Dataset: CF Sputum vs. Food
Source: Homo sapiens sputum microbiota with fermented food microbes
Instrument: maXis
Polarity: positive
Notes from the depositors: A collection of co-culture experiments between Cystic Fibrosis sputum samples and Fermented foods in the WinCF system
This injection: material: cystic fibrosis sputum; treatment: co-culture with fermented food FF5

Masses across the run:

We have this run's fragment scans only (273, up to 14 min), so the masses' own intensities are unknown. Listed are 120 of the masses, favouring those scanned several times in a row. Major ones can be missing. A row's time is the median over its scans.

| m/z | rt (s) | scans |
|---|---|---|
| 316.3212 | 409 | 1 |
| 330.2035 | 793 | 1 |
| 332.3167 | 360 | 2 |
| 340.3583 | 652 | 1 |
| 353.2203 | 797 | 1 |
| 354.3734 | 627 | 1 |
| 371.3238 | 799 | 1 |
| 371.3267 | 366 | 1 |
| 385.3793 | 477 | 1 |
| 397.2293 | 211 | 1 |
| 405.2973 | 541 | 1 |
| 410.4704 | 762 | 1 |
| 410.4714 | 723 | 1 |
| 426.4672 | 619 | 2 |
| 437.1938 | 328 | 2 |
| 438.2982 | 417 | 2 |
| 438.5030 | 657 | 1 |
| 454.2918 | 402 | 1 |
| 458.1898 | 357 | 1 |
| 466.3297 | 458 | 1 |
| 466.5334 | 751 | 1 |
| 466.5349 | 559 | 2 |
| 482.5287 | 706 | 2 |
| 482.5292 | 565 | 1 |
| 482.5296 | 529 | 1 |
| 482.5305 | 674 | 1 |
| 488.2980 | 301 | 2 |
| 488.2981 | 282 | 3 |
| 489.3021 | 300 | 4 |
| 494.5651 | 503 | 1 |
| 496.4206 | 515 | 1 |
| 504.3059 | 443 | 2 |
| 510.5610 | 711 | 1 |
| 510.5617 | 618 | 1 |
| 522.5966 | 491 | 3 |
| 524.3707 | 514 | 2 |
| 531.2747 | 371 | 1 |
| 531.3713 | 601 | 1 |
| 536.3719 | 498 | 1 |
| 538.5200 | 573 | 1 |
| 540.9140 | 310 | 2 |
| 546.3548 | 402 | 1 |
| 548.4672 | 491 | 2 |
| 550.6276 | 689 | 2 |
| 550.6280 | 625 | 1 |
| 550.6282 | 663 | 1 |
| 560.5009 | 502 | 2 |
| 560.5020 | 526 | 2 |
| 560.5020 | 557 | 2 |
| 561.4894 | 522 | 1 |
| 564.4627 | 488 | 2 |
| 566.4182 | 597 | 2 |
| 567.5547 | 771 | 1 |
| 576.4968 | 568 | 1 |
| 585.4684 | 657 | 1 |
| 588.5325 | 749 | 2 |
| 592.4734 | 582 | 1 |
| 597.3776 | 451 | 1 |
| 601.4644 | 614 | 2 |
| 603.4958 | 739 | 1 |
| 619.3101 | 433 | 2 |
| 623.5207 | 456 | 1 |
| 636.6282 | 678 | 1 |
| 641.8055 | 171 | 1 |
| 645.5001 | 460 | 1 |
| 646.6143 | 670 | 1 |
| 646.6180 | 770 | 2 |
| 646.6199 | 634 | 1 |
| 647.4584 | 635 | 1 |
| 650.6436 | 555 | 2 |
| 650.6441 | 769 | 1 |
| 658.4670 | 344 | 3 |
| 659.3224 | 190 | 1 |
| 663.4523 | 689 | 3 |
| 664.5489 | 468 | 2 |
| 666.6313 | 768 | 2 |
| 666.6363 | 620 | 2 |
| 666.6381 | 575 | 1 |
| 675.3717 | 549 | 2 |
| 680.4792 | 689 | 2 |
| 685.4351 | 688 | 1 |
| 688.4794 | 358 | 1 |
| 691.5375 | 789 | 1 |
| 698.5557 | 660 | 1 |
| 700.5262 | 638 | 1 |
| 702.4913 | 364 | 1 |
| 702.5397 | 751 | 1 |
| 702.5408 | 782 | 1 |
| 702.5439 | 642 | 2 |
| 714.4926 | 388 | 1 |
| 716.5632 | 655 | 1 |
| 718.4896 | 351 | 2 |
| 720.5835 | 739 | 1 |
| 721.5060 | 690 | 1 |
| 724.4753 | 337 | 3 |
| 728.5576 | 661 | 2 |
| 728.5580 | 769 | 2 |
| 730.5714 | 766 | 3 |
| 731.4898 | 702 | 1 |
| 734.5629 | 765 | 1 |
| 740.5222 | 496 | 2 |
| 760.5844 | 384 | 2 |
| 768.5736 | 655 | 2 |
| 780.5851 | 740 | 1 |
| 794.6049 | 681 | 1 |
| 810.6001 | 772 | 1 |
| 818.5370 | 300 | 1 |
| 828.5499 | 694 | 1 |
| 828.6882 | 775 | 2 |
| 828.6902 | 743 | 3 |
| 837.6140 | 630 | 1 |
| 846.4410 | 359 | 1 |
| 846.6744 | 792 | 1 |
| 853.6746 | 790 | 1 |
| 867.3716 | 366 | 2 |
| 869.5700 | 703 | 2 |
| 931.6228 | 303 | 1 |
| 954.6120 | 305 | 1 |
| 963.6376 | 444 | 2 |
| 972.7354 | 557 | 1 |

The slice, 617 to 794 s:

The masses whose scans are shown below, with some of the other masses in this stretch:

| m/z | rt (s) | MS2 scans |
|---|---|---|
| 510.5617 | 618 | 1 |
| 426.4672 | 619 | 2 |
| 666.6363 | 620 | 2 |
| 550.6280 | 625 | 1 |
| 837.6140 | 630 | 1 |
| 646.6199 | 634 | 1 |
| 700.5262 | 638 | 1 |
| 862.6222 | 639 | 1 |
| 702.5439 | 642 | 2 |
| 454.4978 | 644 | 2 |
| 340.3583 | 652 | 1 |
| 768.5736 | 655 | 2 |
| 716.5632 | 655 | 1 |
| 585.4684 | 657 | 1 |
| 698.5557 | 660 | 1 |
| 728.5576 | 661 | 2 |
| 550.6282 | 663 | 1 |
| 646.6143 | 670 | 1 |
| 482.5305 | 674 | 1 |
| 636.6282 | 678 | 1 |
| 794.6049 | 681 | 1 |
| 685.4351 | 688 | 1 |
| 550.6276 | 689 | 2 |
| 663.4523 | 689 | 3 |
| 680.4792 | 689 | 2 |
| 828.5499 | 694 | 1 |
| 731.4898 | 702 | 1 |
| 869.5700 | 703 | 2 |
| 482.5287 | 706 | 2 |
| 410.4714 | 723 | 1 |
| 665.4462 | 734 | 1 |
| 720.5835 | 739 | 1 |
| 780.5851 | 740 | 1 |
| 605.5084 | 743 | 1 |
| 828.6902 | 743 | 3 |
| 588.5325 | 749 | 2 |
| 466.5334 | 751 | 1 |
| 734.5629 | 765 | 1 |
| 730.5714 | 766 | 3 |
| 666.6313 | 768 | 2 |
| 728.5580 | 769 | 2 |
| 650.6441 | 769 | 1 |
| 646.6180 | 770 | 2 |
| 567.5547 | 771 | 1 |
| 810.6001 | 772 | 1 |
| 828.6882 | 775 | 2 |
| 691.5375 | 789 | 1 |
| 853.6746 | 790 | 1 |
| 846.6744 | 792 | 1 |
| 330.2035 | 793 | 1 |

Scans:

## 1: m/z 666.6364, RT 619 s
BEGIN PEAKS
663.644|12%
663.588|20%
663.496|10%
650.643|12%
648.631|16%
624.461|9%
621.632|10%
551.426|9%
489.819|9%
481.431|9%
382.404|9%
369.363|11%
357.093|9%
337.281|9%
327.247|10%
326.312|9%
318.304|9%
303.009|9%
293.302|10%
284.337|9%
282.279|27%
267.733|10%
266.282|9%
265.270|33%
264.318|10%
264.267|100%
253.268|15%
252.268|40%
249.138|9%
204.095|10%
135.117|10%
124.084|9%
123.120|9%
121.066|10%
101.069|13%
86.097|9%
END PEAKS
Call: Ion formula probably C42H84NO4+.

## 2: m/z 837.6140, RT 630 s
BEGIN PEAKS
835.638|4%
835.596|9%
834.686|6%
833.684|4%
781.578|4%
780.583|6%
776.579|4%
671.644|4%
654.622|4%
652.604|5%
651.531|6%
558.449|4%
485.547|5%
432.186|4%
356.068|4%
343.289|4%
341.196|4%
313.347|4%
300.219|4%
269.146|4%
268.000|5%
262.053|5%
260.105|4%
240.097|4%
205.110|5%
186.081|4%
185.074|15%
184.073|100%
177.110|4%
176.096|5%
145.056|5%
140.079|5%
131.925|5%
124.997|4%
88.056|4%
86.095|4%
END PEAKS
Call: Ion C47H86N2O8P+, likely [M+NH4]+ of C47H82NO8P; structure open. Likely class: Glycerophospholipids.
Peak formulas, by exact mass:
- 300.219 C16H30NO4+
- 313.347 C21H45O+
- 652.604 C44H78NO2+
- 671.644 C44H83N2O2+
- 781.578 C45H82O8P+

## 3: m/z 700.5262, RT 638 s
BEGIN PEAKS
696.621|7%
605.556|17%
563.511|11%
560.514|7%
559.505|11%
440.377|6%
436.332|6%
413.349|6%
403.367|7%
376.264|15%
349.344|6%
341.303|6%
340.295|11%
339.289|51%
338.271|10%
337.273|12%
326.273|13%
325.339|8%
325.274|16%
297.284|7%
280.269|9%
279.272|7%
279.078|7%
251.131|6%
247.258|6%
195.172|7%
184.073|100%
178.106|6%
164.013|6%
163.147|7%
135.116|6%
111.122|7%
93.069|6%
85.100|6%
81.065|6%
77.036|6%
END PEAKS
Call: Formula only (level 4): ion C39H75NO7P+; adduct uncertain.
Peak formulas, by exact mass:
- 85.100 C6H13+
- 279.078 C14H16O4P+
- 325.274 C20H37O3+
- 337.273 C21H37O3+
- 339.289 C21H39O3+
- 376.264 C26H34NO+

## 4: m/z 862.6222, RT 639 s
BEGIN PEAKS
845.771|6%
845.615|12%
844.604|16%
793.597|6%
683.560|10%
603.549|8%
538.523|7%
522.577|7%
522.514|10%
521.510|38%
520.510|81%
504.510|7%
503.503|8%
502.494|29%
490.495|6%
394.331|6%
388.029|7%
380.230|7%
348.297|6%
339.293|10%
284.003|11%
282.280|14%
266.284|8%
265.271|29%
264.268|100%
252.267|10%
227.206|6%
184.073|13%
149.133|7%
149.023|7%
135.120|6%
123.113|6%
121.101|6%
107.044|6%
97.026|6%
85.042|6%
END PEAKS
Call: [M+H]+ of C46H87NO13. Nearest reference: Hex2Cer 18:1;O2/16:0; the fit is partial. Compound class: dihexosylceramide.
Peak formulas, by exact mass:
- 264.268 C18H34N+
- 266.284 C18H36N+
- 282.280 C18H36NO+
- 520.510 C34H66NO2+
- 538.523 C34H68NO3+
- 683.560 C44H75O5+

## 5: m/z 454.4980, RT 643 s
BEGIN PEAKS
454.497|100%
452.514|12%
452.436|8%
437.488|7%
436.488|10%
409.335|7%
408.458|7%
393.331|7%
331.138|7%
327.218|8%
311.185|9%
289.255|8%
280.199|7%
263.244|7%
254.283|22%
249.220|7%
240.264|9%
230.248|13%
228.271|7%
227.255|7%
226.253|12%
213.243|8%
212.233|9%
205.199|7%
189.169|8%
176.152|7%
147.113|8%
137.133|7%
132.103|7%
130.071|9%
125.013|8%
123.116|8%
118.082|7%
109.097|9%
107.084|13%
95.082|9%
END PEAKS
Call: Ion formula probably C30H64NO+.

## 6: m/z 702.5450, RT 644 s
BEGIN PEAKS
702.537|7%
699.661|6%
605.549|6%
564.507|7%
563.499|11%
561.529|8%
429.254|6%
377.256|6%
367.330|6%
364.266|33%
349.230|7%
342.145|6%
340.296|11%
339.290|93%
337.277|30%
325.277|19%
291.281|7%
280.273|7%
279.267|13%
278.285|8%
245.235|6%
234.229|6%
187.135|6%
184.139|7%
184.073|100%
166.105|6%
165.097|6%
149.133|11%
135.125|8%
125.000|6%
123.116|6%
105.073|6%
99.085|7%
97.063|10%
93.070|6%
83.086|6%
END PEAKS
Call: Ion formula probably C39H77NO7P+. Likely class: Glycerophospholipids.
Peak formulas, by exact mass:
- 83.086 C6H11+
- 93.070 C7H9+
- 125.000 C2H6O4P+
- 149.133 C11H17+
- 278.285 C19H36N+
- 325.277 C23H35N+•
- 337.277 C24H35N+•
- 339.290 C21H39O3+
- 364.266 C25H34NO+
- 605.549 C39H73O4+
- 702.537 C39H77NO7P+ (precursor)

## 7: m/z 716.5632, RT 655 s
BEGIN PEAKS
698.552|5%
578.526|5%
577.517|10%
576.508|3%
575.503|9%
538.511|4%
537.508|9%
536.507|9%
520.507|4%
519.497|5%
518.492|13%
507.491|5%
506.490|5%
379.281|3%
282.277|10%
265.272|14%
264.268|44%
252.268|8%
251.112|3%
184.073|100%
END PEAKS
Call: ether phosphatidylcholine; PC O-32:2; C40H78NO7P; [M+H]+.
Peak formulas, by exact mass:
- 264.268 C18H34N+
- 507.491 C37H63+
- 518.492 C34H64NO2+
- 575.503 C37H67O4+
- 578.526 C33H73NO4P+
- 698.552 C40H77NO6P+

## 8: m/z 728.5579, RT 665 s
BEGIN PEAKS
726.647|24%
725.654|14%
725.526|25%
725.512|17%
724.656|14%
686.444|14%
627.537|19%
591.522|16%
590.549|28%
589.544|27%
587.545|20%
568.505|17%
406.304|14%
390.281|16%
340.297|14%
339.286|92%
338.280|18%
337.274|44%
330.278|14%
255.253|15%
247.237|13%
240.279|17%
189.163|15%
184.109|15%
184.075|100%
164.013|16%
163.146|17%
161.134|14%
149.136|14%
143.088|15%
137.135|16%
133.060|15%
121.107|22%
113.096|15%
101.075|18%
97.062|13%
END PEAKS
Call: Ion formula probably C41H79NO7P+.

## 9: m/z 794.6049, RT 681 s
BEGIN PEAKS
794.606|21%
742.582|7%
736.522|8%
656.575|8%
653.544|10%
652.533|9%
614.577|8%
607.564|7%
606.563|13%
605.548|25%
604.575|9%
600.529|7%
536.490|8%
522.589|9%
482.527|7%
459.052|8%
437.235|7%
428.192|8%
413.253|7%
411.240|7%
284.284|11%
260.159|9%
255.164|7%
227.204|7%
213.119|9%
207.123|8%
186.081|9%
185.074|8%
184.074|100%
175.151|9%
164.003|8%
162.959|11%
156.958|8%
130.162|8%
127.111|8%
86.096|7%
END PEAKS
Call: [M+H]+ of PC O-38:5, C46H84NO7P (rule-based lipid annotation).
Peak formulas, by exact mass:
- 86.096 C5H12N+
- 127.111 C8H15O+
- 605.548 C39H73O4+
- 606.563 C42H72NO+
- 656.575 C39H79NO4P+
- 794.606 C46H85NO7P+ (precursor)

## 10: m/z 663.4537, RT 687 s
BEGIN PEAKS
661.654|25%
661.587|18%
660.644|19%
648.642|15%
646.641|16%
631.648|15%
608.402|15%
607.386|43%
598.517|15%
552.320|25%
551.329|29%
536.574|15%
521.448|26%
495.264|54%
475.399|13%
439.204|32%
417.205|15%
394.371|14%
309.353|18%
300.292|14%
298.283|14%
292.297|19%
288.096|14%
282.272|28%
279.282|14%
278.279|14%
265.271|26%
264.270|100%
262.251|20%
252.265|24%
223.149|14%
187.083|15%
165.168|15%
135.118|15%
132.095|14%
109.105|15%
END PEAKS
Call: Ion C42H64O4P+, likely [M+H]+ of C42H63O4P; structure open. Some main peaks are unassigned, so the spectrum may be mixed.

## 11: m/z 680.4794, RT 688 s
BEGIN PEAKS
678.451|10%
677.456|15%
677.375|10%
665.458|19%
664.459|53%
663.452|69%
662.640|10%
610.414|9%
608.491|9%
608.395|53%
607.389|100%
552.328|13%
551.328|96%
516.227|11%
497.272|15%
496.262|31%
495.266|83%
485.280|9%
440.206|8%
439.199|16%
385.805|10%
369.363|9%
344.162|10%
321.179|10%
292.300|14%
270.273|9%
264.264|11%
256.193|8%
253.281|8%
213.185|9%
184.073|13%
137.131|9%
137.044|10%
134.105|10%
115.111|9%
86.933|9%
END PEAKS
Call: Elutes with scan 10, and the two masses fit one molecule, C42H63O4P, as [M+H]+ there and [M+NH4]+ here. That would make the ion C42H67NO4P+.

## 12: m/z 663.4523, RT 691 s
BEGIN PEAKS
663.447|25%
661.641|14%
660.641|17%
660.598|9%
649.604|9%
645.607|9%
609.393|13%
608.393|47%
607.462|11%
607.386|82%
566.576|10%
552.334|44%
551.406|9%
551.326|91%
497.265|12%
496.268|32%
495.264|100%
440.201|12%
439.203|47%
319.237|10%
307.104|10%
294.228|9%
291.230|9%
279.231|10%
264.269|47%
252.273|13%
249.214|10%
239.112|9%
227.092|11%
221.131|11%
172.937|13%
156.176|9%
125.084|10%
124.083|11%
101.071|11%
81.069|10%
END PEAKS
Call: Tentatively Tris(2,4-di-tert-butylphenyl)phosphate, CC(C)(C)c1ccc(OP(=O)(Oc2ccc(C(C)(C)C)cc2C(C)(C)C)Oc2ccc(C(C)(C)C)cc2C(C)(C)C)c(C(C)(C)C)c1 (C42H63O4P, [M+H]+).

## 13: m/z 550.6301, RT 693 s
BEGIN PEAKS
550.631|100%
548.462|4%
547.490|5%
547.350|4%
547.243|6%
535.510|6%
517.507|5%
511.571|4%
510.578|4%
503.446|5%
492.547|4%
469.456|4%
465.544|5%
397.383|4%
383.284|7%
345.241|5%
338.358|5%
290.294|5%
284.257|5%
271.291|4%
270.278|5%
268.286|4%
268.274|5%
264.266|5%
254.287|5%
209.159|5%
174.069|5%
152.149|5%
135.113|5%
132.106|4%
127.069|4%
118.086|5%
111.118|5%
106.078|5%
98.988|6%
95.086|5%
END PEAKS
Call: Ion formula probably C38H80N+. A better scan would help confirm this.

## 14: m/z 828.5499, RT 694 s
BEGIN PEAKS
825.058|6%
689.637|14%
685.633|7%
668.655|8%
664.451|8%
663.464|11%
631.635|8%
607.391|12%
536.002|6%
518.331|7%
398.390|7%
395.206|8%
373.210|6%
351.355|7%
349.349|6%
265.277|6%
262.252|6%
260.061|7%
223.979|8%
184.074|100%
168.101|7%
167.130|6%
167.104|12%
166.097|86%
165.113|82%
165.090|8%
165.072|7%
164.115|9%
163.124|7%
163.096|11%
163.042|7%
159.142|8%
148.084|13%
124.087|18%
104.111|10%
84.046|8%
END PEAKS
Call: PC 40:9, C48H78NO8P, [M+H]+; phosphatidylcholine by its class-specific fragments.
Peak formulas, by exact mass:
- 163.096 C7H15O4+
- 165.113 C7H17O4+
- 262.252 C18H32N+
- 607.391 C38H56O4P+
- 664.451 C41H63NO4P+

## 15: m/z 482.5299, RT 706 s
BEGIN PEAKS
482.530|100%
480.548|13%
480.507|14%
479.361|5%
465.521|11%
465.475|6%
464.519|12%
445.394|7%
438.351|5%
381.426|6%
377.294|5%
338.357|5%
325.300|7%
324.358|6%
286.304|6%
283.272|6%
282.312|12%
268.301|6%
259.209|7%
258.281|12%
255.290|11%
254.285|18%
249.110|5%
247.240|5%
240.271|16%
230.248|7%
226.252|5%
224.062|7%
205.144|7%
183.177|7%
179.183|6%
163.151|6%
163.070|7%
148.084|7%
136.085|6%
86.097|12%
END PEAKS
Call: Composition C32H68NO+; not identified further. A better scan would help confirm this.

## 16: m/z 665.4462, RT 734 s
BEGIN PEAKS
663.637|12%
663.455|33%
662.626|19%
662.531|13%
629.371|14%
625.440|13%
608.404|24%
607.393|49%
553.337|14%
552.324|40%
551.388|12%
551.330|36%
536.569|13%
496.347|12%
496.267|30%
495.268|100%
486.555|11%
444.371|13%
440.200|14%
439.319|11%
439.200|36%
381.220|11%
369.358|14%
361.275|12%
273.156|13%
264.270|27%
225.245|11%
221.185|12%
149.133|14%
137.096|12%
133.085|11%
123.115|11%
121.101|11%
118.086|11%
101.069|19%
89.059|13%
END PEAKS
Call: Low-mass fragments fit 149.133 C11H17+, 121.101 C9H13+, 118.086 C5H12NO2+.

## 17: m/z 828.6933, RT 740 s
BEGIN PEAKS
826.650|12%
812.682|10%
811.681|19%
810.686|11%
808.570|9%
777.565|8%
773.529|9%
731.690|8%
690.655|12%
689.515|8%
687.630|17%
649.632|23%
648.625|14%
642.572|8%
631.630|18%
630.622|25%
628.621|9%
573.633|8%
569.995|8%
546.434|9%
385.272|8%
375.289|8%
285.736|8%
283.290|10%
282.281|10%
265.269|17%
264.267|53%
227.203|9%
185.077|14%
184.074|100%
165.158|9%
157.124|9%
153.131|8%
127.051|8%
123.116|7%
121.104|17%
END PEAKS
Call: Precursor loses H2O to 810.686. Low-mass fragments fit 127.051 C5H7N2O2+.

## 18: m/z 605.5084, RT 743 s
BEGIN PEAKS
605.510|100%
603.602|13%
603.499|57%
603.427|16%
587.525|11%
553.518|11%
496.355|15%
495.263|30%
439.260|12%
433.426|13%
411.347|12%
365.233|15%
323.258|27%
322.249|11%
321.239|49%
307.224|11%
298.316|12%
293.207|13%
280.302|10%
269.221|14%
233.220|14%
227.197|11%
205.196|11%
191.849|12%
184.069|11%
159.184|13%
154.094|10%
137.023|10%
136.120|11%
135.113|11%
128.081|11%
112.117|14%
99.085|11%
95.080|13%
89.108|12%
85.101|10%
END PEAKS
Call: Low-mass fragments fit 135.113 C5H15N2O2+, 89.108 C4H13N2+, 85.101 C6H13+.

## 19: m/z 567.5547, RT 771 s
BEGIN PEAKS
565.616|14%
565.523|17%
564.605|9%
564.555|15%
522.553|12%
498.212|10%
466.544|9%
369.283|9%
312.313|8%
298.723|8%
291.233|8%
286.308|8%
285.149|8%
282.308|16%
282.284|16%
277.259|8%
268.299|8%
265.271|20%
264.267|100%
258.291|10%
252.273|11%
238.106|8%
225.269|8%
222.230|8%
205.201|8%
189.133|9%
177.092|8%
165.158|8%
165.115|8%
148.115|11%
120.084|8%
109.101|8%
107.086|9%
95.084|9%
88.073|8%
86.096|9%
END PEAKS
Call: Low-mass fragments fit 109.101 C8H13+, 107.086 C8H11+.

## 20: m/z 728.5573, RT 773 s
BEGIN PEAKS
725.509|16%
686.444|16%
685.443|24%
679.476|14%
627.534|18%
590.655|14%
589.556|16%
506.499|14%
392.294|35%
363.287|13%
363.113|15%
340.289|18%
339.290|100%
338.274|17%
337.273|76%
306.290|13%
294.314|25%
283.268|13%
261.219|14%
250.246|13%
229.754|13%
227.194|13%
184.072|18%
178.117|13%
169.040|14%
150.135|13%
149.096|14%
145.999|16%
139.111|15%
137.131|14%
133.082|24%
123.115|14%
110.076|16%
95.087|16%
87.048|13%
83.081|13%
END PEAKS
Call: Ion formula probably C41H79NO7P+.

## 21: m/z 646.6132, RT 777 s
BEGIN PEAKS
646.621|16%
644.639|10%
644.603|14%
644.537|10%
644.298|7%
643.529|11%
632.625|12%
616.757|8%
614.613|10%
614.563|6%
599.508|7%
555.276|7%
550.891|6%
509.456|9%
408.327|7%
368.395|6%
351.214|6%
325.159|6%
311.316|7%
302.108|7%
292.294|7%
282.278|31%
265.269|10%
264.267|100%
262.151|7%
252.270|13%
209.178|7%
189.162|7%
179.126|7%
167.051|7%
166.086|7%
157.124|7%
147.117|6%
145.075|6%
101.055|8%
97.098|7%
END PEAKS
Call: Ion formula probably C42H80NO3+.

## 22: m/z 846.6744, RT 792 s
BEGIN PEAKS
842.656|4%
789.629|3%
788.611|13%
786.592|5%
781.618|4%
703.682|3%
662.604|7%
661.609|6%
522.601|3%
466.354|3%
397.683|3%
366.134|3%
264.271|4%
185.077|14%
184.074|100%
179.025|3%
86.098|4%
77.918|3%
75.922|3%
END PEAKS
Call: Ion formula probably C51H93NO6P+.
Peak formulas, by exact mass:
- 86.098 C5H12N+
- 788.611 C48H85O6P+•

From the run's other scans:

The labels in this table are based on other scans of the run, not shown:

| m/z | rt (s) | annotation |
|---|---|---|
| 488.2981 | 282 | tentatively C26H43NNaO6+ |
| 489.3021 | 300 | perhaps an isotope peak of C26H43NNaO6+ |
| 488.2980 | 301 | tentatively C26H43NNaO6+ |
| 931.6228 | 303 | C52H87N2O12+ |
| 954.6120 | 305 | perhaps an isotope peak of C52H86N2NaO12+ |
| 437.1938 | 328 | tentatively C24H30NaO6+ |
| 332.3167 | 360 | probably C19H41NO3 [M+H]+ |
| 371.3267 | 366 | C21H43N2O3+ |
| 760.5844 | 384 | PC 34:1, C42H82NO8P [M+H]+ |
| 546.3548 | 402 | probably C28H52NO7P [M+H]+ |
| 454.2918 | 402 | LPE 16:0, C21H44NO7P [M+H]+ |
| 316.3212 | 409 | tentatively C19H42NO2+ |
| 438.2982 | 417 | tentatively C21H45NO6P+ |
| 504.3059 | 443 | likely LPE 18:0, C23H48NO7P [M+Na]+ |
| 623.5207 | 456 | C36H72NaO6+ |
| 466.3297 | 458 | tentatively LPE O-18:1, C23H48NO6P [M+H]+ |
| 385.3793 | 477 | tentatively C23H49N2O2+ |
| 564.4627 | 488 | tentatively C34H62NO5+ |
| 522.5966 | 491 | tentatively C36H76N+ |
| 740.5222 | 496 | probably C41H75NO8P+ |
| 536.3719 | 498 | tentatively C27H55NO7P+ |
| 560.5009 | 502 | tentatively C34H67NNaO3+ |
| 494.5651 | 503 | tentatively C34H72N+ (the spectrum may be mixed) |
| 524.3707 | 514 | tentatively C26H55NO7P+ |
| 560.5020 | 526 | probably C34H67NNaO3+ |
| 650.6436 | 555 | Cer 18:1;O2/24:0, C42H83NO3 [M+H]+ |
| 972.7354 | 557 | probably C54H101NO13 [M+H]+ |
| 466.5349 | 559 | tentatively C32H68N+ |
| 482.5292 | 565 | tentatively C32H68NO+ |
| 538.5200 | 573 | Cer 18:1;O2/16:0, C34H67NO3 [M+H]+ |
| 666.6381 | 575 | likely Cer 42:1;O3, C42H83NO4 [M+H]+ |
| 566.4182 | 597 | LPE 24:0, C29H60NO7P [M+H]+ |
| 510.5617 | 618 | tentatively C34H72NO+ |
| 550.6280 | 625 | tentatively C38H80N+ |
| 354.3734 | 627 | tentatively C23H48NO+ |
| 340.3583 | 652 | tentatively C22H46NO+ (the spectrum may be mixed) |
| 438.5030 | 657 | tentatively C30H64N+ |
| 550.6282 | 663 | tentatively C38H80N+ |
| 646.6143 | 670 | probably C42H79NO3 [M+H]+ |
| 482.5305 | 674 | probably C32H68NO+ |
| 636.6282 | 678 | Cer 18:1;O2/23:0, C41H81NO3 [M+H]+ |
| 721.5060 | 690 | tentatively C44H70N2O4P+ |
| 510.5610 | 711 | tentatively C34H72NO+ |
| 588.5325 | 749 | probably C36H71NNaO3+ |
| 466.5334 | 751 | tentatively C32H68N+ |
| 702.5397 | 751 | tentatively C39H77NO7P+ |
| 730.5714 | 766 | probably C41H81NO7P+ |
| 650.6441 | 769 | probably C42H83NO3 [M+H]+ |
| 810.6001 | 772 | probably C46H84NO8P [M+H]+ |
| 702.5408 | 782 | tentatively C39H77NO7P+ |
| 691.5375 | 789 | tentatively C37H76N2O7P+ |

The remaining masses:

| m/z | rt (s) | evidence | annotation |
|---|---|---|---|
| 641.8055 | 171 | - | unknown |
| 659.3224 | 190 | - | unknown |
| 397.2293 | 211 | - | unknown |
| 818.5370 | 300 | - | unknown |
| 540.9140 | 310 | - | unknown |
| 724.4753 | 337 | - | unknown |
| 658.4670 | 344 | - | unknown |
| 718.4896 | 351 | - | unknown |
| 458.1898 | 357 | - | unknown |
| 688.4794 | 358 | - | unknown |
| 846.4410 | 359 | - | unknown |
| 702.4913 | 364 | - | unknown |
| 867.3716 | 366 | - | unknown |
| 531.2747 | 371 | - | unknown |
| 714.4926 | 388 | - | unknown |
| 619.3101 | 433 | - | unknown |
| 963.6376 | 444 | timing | probably [2M+H]+ of the molecule that gives 504.3059 (likely LPE 18:0) |
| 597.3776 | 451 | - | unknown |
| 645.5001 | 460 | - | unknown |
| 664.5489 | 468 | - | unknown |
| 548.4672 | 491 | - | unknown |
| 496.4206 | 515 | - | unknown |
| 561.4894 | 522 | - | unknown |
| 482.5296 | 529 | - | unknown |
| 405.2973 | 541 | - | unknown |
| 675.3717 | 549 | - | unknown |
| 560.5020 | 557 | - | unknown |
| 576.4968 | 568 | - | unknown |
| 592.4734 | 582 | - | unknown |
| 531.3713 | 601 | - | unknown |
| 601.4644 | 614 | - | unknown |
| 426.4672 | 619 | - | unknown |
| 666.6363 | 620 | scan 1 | tentatively C42H84NO4+ |
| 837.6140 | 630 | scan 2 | probably C47H82NO8P [M+NH4]+ |
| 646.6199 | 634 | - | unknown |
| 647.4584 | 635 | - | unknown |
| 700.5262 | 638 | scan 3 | C39H75NO7P+ |
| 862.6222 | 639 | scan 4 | tentatively Hex2Cer 18:1;O2/16:0 or an isomer, C46H87NO13 [M+H]+ |
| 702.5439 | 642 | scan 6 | tentatively C39H77NO7P+ |
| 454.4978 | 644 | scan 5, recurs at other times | tentatively C30H64NO+ (perhaps background, or a peak's tail) |
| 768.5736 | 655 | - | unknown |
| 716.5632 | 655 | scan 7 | PC O-32:2, C40H78NO7P [M+H]+ |
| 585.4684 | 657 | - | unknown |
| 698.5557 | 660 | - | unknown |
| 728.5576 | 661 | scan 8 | tentatively C41H79NO7P+ |
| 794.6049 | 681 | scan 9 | PC O-38:5, C46H84NO7P [M+H]+ |
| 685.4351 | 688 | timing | probably [M+Na]+ of the molecule that gives 663.4523 (tentatively Tris(2,4-di-tert-butylphenyl)phosphate), usually a lab contaminant |
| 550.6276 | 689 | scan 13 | tentatively C38H80N+ |
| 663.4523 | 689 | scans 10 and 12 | tentatively Tris(2,4-di-tert-butylphenyl)phosphate, C42H63O4P [M+H]+, usually a lab contaminant |
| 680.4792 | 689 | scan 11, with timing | probably [M+NH4]+ of the molecule that gives 663.4523 (tentatively Tris(2,4-di-tert-butylphenyl)phosphate), usually a lab contaminant |
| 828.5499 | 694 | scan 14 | PC 40:9, C48H78NO8P [M+H]+ |
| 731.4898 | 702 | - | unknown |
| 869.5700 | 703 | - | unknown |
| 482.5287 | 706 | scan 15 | probably C32H68NO+ |
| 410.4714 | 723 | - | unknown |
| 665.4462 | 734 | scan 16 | unknown |
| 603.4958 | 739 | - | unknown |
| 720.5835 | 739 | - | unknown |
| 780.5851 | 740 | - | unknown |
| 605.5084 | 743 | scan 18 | unknown |
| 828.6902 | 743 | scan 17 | unknown |
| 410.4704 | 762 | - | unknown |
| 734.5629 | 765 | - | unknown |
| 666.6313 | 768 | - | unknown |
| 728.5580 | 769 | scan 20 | tentatively C41H79NO7P+ |
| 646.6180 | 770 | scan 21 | tentatively C42H80NO3+ |
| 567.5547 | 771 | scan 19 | unknown |
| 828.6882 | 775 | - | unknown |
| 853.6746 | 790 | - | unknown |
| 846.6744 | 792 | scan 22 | tentatively C51H93NO6P+ |
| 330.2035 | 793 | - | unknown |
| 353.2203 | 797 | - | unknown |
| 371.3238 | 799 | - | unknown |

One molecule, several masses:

- At 443 s, 2 masses probably come from one molecule, likely LPE 18:0 (C23H48NO7P): 504.3059 [M+Na]+ and 963.6376 [2M+H]+.
- At 689 s, 3 masses probably come from one molecule, tentatively Tris(2,4-di-tert-butylphenyl)phosphate (C42H63O4P), usually a lab contaminant: 663.4523 [M+H]+, 685.4351 [M+Na]+ and 680.4792 [M+NH4]+.